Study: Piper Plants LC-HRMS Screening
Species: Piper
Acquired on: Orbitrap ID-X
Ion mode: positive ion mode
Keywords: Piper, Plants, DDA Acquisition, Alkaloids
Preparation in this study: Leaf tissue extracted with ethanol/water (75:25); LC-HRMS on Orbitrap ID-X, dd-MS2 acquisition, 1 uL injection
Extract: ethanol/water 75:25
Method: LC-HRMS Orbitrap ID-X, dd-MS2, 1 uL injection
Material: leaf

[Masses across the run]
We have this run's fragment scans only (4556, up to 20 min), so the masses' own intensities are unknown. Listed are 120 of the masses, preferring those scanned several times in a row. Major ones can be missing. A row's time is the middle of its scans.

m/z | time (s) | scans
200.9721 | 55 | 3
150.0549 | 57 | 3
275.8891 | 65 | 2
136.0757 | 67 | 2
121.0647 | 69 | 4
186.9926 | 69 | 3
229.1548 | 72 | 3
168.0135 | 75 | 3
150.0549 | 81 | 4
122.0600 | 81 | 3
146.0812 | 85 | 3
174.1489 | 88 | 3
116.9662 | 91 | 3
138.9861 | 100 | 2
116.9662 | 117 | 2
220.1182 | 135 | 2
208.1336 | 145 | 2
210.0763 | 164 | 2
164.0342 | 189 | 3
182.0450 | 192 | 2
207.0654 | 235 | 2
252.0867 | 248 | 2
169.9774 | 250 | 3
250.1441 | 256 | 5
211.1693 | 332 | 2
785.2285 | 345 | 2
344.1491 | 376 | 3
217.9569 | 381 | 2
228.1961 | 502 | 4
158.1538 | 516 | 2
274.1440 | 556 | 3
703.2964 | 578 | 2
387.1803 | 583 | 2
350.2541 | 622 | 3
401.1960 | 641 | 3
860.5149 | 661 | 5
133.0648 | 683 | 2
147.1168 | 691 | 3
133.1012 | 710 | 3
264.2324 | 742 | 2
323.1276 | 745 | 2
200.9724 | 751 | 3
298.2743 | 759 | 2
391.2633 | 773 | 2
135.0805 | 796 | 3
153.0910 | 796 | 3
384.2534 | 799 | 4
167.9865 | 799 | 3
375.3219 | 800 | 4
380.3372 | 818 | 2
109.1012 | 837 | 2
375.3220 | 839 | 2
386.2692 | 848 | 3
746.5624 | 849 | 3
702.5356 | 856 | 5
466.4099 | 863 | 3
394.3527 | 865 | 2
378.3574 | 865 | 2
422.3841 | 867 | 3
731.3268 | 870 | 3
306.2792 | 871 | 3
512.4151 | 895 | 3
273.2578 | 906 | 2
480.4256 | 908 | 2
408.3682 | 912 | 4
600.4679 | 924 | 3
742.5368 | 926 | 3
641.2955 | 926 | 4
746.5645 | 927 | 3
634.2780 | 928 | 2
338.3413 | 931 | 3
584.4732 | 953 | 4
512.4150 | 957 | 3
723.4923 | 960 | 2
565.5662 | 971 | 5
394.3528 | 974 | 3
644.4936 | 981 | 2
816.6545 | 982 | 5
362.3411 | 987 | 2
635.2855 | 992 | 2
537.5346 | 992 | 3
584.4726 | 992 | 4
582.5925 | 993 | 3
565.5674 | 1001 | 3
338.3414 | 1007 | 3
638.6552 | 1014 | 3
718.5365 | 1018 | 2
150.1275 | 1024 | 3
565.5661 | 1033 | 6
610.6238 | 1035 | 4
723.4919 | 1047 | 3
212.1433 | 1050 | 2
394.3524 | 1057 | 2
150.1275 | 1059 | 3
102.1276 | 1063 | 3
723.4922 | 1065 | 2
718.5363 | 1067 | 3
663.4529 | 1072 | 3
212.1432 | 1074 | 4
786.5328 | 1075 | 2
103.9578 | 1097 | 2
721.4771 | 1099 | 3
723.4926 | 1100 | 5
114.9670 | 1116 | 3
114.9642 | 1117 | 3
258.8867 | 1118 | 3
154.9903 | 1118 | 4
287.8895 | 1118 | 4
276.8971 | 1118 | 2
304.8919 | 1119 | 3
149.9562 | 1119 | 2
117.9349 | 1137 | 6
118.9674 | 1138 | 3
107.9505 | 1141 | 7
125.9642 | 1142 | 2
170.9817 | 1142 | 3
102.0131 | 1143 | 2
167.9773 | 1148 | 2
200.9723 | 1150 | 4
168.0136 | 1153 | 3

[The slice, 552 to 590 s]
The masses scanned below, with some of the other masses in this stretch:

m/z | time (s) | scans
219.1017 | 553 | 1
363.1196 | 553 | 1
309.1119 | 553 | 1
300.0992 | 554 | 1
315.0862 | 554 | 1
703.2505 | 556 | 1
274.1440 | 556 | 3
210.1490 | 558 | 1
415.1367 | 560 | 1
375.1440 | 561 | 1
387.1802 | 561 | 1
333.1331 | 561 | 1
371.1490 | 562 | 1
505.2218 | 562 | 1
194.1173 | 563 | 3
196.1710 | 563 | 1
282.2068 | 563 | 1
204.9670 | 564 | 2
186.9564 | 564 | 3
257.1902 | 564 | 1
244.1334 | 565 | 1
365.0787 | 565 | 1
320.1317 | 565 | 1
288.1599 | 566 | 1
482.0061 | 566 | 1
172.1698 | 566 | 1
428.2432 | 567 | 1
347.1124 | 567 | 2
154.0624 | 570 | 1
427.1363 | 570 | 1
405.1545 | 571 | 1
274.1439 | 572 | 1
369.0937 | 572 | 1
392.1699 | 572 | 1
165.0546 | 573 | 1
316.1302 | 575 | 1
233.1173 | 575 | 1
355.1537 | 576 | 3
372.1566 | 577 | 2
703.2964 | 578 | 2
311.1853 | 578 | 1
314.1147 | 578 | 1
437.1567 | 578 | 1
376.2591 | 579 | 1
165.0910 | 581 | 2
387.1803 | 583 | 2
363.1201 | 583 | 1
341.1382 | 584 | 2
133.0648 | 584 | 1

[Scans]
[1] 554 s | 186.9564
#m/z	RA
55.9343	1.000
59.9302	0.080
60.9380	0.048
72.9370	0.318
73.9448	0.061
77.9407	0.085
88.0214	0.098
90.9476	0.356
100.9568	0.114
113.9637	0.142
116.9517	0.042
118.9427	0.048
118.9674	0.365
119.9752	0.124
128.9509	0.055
Reads as inorganic or metal-containing ion.

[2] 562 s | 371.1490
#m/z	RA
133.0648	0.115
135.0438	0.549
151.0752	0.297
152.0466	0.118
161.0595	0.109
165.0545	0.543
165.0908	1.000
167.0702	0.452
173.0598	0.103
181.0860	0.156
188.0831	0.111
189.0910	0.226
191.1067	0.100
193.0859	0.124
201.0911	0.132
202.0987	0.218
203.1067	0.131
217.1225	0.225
The ion is C21H23O6+.
Annotated peaks:
- 133.0648: C9H9O+
- 135.0438: C8H7O2+
- 151.0752: C9H11O2+
- 152.0466: C8H8O3+•
- 161.0595: C10H9O2+
- 165.0545: C9H9O3+
- 165.0908: C10H13O2+
- 167.0702: C9H11O3+
- 173.0598: C11H9O2+
- 181.0860: C10H13O3+
- 188.0831: C12H12O2+•
- 189.0910: C12H13O2+
- 191.1067: C12H15O2+
- 193.0859: C11H13O3+
- 201.0911: C13H13O2+
- 202.0987: C13H14O2+•
- 203.1067: C13H15O2+
- 217.1225: C14H17O2+

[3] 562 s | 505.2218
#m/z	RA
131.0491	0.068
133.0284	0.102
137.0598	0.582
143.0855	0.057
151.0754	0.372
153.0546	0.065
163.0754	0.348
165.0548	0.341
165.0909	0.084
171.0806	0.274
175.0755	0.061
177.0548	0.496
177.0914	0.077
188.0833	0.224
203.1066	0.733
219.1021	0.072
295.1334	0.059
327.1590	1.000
The ion is C30H33O7+.
Annotated peaks:
- 131.0491: C9H7O+
- 133.0284: C8H5O2+
- 137.0598: C8H9O2+
- 143.0855: C11H11+
- 151.0754: C9H11O2+
- 153.0546: C8H9O3+
- 163.0754: C10H11O2+
- 165.0548: C9H9O3+
- 165.0909: C10H13O2+
- 171.0806: C12H11O+
- 175.0755: C11H11O2+
- 177.0548: C10H9O3+
- 177.0914: C11H13O2+
- 188.0833: C12H12O2+•
- 203.1066: C13H15O2+
- 219.1021: C13H15O3+
- 295.1334: C19H19O3+
- 327.1590: C20H23O4+

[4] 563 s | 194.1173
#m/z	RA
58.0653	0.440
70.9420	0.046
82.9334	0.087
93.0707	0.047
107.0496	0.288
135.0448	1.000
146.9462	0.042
Ion formula probably C11H16NO2+. This ion alone may not settle the call.

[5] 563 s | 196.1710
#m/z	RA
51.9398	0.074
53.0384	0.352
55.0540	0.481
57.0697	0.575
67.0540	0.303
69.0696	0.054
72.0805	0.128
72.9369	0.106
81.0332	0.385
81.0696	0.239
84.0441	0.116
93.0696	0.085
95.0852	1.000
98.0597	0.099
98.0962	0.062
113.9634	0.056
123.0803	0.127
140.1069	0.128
Fragments with one fitting formula: 140.1069 C8H14NO+, 123.0803 C8H11O+, 98.0962 C6H12N+, 98.0597 C5H8NO+, 95.0852 C7H11+, 93.0696 C7H9+, 84.0441 C4H6NO+, 81.0696 C6H9+, 81.0332 C5H5O+, 72.0805 C4H10N+, 69.0696 C5H9+, 67.0540 C5H7+, 57.0697 C4H9+, 55.0540 C4H7+, 53.0384 C4H5+.

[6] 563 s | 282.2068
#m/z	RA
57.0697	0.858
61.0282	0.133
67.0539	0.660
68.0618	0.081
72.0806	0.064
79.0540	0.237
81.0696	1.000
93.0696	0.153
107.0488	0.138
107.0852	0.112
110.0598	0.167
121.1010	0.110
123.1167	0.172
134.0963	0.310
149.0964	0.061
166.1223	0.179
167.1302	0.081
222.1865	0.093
C16H28NO3+; most likely C16H27NO3 as [M+H]+. No structure assigned.
Annotated peaks:
- 57.0697: C4H9+
- 61.0282: C2H5O2+
- 67.0539: C5H7+
- 72.0806: C4H10N+
- 79.0540: C6H7+
- 81.0696: C6H9+
- 93.0696: C7H9+
- 107.0488: C7H7O+
- 107.0852: C8H11+
- 110.0598: C6H8NO+
- 121.1010: C9H13+
- 123.1167: C9H15+
- 134.0963: C9H12N+
- 149.0964: C10H13O+
- 166.1223: C10H16NO+

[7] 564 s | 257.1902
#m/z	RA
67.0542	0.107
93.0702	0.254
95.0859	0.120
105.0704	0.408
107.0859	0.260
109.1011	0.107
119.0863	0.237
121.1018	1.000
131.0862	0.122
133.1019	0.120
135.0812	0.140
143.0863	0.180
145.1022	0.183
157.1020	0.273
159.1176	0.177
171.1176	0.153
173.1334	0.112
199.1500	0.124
Ion formula probably C18H25O+. This ion alone may not settle the call.
Annotated peaks:
- 67.0542: C5H7+
- 93.0702: C7H9+
- 95.0859: C7H11+
- 105.0704: C8H9+
- 107.0859: C8H11+
- 109.1011: C8H13+
- 121.1018: C9H13+
- 131.0862: C10H11+
- 133.1019: C10H13+

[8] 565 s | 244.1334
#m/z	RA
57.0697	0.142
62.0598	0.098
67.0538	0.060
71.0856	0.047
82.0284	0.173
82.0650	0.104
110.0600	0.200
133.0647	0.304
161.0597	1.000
C15H18NO2+; most likely C15H17NO2 as [M+H]+. No structure assigned.
Annotated peaks:
- 57.0697: C4H9+
- 62.0598: C2H8NO+
- 67.0538: C5H7+
- 71.0856: C5H11+
- 82.0284: C4H4NO+
- 82.0650: C5H8N+
- 110.0600: C6H8NO+
- 133.0647: C9H9O+
- 161.0597: C10H9O2+ (C5H9N lost)
Ranked candidates for C15H17NO2 [M+H]+:
- N-ethyl-3-(4-methoxyphenyl)-N-prop-2-ynylprop-2-enamide, C#CCN(CC)C(=O)C=Cc1ccc(OC)cc1 (18%)
- COc1ccc(C=CC(=O)N2C=CCCC2)cc1 (in silico) (4%)
- other (78%)

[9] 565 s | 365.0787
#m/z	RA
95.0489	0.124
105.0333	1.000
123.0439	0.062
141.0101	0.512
Ion formula probably C18H18ClO6+.
Annotated peaks:
- 95.0489: C6H7O+
- 105.0333: C7H5O+
- 123.0439: C7H7O2+
- 141.0101: C7H6ClO+

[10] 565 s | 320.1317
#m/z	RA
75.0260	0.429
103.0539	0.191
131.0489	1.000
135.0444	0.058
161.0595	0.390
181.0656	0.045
Candidate ion formulas, none certain: C17H22NO3S+ 0.79. Top candidate: [M+H]+ of C17H21NO3S. If C17H22NO3S+: fragments: 161.0595 C10H9O2+, 135.0444 C8H7O2+, 131.0489 C9H7O+, 103.0539 C8H7+, 75.0260 C3H7S+.

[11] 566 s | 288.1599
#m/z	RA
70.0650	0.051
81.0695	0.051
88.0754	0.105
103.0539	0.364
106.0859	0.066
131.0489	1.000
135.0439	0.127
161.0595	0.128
C17H22NO3+; most likely C17H21NO3 as [M+H]+. No structure assigned.
Annotated peaks:
- 70.0650: C4H8N+
- 81.0695: C6H9+
- 88.0754: C4H10NO+
- 103.0539: C8H7+
- 106.0859: C4H12NO2+
- 131.0489: C9H7O+
- 135.0439: C8H7O2+
- 161.0595: C10H9O2+
Ranked candidates for C17H21NO3 [M+H]+:
- 5-(1,3-benzodioxol-5-yl)-1-piperidin-1-ylpent-4-en-1-one, O=C(CCC=Cc1ccc2c(c1)OCO2)N1CCCCC1 (in silico) (15%)
- other (85%)

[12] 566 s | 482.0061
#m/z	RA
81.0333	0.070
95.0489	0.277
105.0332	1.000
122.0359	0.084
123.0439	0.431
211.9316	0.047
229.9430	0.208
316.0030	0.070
Fragments with one fitting formula: 123.0439 C7H7O2+, 95.0489 C6H7O+, 81.0333 C5H5O+.

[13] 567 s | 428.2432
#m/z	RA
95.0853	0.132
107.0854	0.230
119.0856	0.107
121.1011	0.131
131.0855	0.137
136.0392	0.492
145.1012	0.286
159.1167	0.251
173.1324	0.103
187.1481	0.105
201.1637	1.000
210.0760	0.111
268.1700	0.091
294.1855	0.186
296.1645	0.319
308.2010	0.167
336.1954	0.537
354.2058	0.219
The ion is C25H34NO5+.
Annotated peaks:
- 95.0853: C7H11+
- 107.0854: C8H11+
- 119.0856: C9H11+
- 121.1011: C9H13+
- 131.0855: C10H11+
- 136.0392: C7H6NO2+
- 145.1012: C11H13+
- 159.1167: C12H15+
- 173.1324: C13H17+
- 187.1481: C14H19+
- 201.1637: C15H21+
- 210.0760: C10H12NO4+
- 268.1700: C18H22NO+
- 294.1855: C20H24NO+
- 296.1645: C19H22NO2+
- 308.2010: C21H26NO+
- 336.1954: C22H26NO2+ (C3H8O3 lost)
- 354.2058: C22H28NO3+ (C3H6O2 lost)

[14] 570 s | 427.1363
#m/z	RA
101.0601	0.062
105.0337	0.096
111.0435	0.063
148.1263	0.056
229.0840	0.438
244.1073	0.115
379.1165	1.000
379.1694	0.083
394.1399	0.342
Ion formula probably C21H24NaO8+. This ion alone may not settle the call.

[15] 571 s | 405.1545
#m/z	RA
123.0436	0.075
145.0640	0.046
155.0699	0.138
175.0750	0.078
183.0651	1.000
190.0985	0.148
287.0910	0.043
Ion formula probably C21H25O8+.
Annotated peaks:
- 123.0436: C7H7O2+
- 145.0640: C10H9O+
- 155.0699: C8H11O3+
- 175.0750: C11H11O2+
- 183.0651: C9H11O4+
- 190.0985: C12H14O2+•
- 287.0910: C16H15O5+

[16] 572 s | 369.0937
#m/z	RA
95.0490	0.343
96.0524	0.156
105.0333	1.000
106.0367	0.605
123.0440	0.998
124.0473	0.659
C18H18NaO7+; most likely C18H18O7 as [M+Na]+. No structure assigned.
Annotated peaks:
- 95.0490: C6H7O+
- 105.0333: C7H5O+
- 123.0440: C7H7O2+
Ranked candidates for C18H18O7 [M+Na]+:
- CC(=O)OC1C=CC2OC2(COC(=O)c2ccccc2)C1OC(C)=O (12%)
- CC(=O)OC(OC(=O)c1ccccc1)C1=CC=CC(O)C1OC(C)=O (7%)
- CC(=O)OCC1C=CC(=O)C(OC(=O)c2ccccc2)C1OC(C)=O (4%)
- other (77%)

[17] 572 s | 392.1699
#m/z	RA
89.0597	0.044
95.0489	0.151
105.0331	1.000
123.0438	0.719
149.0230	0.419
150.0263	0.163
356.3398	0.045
The ion is C20H26NO7+. Class: Benzene and substituted derivatives.
Annotated peaks:
- 89.0597: C4H9O2+
- 95.0489: C6H7O+
- 105.0331: C7H5O+
- 123.0438: C7H7O2+
- 149.0230: C8H5O3+

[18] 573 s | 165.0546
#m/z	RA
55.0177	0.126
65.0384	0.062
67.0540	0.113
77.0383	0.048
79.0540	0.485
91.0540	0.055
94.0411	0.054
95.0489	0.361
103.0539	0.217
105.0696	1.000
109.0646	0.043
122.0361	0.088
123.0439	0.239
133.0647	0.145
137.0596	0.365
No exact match. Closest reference: 1-acetyl-2,4-dimethoxybenzene, COc1ccc(C(C)=O)c(OC)c1 ([M+H-H2O]+ 163.0754), shifted by +1.9793 (+O -CH2). (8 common, 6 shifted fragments) Ion formula C9H9O3+. The formula is firmer than the structure.
Annotated peaks:
- 55.0177: C3H3O+
- 79.0540: C6H7+ (C3H2O3 lost)
- 91.0540: C7H7+ (C2H2O3 lost)
- 95.0489: C6H7O+ (C3H2O2 lost)
- 103.0539: C8H7+ (CH2O3 lost)
- 109.0646: C7H9O+ (C2O2 lost)
- 123.0439: C7H7O2+ (C2H2O lost)
- 137.0596: C8H9O2+ (CO lost)

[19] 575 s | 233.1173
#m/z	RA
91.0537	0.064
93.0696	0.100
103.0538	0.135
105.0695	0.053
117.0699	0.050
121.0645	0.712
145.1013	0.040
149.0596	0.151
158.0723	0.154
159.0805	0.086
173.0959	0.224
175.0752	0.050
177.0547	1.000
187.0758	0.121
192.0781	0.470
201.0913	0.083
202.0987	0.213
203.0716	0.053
The ion is C14H17O3+.
Annotated peaks:
- 91.0537: C7H7+
- 93.0696: C7H9+
- 103.0538: C8H7+
- 105.0695: C8H9+
- 117.0699: C9H9+
- 121.0645: C8H9O+
- 145.1013: C11H13+ (C3H4O3 lost)
- 149.0596: C9H9O2+ (C5H8O lost)
- 158.0723: C11H10O+•
- 159.0805: C11H11O+ (C3H6O2 lost)
- 173.0959: C12H13O+ (C2H4O2 lost)
- 175.0752: C11H11O2+ (C3H6O lost)
- 177.0547: C10H9O3+ (C4H8 lost)
- 187.0758: C12H11O2+ (C2H6O lost)
- 192.0781: C11H12O3+•
- 201.0913: C13H13O2+ (CH4O lost)
- 202.0987: C13H14O2+•

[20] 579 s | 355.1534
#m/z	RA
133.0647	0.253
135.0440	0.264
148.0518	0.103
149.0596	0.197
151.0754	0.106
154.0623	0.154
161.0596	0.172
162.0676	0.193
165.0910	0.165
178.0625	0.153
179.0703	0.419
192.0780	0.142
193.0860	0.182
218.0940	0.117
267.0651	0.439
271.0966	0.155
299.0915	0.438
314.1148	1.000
C21H23O5+; most likely C21H22O5 as [M+H]+. No structure assigned.
Annotated peaks:
- 133.0647: C9H9O+
- 135.0440: C8H7O2+
- 148.0518: C9H8O2+•
- 149.0596: C9H9O2+
- 151.0754: C9H11O2+
- 154.0623: C8H10O3+•
- 161.0596: C10H9O2+
- 162.0676: C10H10O2+•
- 165.0910: C10H13O2+
- 178.0625: C10H10O3+•
- 179.0703: C10H11O3+
- 192.0780: C11H12O3+•
- 193.0860: C11H13O3+
- 218.0940: C13H14O3+•
- 267.0651: C16H11O4+ (C5H12O lost)
- 271.0966: C16H15O4+ (C5H8O lost)
- 299.0915: C17H15O5+ (C4H8 lost)
- 314.1148: C18H18O5+•

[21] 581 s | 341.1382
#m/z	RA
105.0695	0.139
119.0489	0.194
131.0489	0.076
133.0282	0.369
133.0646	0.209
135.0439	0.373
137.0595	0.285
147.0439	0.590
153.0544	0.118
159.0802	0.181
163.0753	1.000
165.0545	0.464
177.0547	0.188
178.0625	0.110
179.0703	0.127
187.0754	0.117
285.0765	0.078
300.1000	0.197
The ion is C20H21O5+.
Annotated peaks:
- 105.0695: C8H9+
- 119.0489: C8H7O+
- 131.0489: C9H7O+
- 133.0282: C8H5O2+
- 133.0646: C9H9O+
- 135.0439: C8H7O2+
- 137.0595: C8H9O2+
- 147.0439: C9H7O2+
- 153.0544: C8H9O3+
- 159.0802: C11H11O+
- 163.0753: C10H11O2+
- 165.0545: C9H9O3+
- 177.0547: C10H9O3+
- 178.0625: C10H10O3+•
- 179.0703: C10H11O3+
- 187.0754: C12H11O2+

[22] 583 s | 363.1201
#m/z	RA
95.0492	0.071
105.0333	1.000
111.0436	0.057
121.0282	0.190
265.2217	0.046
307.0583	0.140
The ion is C20H20NaO5+. This ion alone may not settle the call.
Annotated peaks:
- 95.0492: C6H7O+
- 105.0333: C7H5O+
- 111.0436: C6H7O2+
- 121.0282: C7H5O2+

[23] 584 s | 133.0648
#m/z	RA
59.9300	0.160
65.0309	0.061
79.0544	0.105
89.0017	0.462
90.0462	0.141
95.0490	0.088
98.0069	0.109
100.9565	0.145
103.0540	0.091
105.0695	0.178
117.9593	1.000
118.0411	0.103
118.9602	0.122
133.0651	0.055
The ion is C9H9O+. Possibly formed in the source. Some main peaks are unassigned, so the spectrum may be mixed.

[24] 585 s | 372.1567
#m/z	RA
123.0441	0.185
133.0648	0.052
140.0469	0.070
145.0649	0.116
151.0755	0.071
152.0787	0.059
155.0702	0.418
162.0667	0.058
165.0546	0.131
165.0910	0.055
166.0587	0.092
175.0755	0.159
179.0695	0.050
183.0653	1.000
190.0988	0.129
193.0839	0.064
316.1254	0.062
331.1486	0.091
Fragments with one fitting formula: 165.0910 C10H13O2+, 155.0702 C8H11O3+, 151.0755 C9H11O2+, 123.0441 C7H7O2+.

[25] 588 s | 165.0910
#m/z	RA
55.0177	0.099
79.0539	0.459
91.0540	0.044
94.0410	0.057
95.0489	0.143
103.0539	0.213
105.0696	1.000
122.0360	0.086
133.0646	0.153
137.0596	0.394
The ion is C10H13O2+.
Annotated peaks:
- 55.0177: C3H3O+
- 79.0539: C6H7+ (C4H6O2 lost)
- 91.0540: C7H7+ (C3H6O2 lost)
- 95.0489: C6H7O+ (C4H6O lost)
- 103.0539: C8H7+ (C2H6O2 lost)
- 105.0696: C8H9+ (C2H4O2 lost)
- 133.0646: C9H9O+ (CH4O lost)
- 137.0596: C8H9O2+ (C2H4 lost)

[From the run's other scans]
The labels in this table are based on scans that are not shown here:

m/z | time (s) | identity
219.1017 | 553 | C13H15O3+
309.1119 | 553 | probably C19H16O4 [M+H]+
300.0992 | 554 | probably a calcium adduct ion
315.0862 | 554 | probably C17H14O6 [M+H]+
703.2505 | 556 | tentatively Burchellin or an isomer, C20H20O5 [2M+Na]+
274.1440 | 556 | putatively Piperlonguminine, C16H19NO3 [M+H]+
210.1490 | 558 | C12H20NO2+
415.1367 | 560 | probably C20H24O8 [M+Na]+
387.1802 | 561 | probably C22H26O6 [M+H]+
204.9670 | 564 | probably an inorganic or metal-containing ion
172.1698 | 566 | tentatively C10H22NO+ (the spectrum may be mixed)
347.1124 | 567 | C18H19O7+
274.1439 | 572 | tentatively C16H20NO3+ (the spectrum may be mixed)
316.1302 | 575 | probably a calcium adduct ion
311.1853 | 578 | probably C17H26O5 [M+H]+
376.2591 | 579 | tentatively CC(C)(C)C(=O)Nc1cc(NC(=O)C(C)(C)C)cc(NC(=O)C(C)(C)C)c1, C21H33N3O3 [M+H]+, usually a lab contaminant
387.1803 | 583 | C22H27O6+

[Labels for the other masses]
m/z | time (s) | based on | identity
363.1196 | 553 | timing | probably [M+Na]+ of the molecule that gives 703.2505 (tentatively Burchellin or an isomer)
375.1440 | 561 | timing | probably [M+H-H2O]+ of the molecule that gives 415.1367 (C20H24O8)
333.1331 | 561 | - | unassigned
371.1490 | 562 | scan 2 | C21H23O6+
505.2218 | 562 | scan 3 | C30H33O7+
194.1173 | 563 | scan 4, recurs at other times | tentatively C11H16NO2+ (perhaps background, or a peak's tail)
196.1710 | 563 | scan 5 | unassigned
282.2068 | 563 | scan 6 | probably C16H27NO3 [M+H]+
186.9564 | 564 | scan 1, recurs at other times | probably an inorganic or metal-containing ion (perhaps background, or a peak's tail)
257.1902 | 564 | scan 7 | tentatively C18H25O+
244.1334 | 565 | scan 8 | probably C15H17NO2 [M+H]+
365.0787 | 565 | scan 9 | tentatively C18H18ClO6+
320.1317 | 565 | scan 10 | unassigned
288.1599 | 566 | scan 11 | probably C17H21NO3 [M+H]+
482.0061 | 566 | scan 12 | unassigned
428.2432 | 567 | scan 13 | C25H34NO5+
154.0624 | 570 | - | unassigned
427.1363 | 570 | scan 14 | tentatively C21H24NaO8+
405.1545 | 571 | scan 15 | tentatively C21H25O8+
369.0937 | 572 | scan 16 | probably C18H18O7 [M+Na]+
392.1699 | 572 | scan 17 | C20H26NO7+
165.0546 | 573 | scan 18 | C9H9O3+
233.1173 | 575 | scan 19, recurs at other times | C14H17O3+ (perhaps background, or a peak's tail)
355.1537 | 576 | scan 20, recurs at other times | probably C21H22O5 [M+H]+ (perhaps background, or a peak's tail)
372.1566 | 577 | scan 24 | unassigned
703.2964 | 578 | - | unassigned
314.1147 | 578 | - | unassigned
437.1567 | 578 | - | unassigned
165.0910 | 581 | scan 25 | C10H13O2+
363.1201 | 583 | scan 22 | probably C20H20NaO5+
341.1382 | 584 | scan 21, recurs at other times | C20H21O5+ (perhaps background, or a peak's tail)
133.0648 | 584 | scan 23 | probably C9H9O+ (the spectrum may be mixed)

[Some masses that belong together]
- At 556 s, 2 masses probably come from one molecule, tentatively Burchellin or an isomer (C20H20O5): 703.2505 [2M+Na]+ and 363.1196 [M+Na]+.
- At 560 s, 2 masses probably come from one molecule, C20H24O8: 415.1367 [M+Na]+ and 375.1440 [M+H-H2O]+.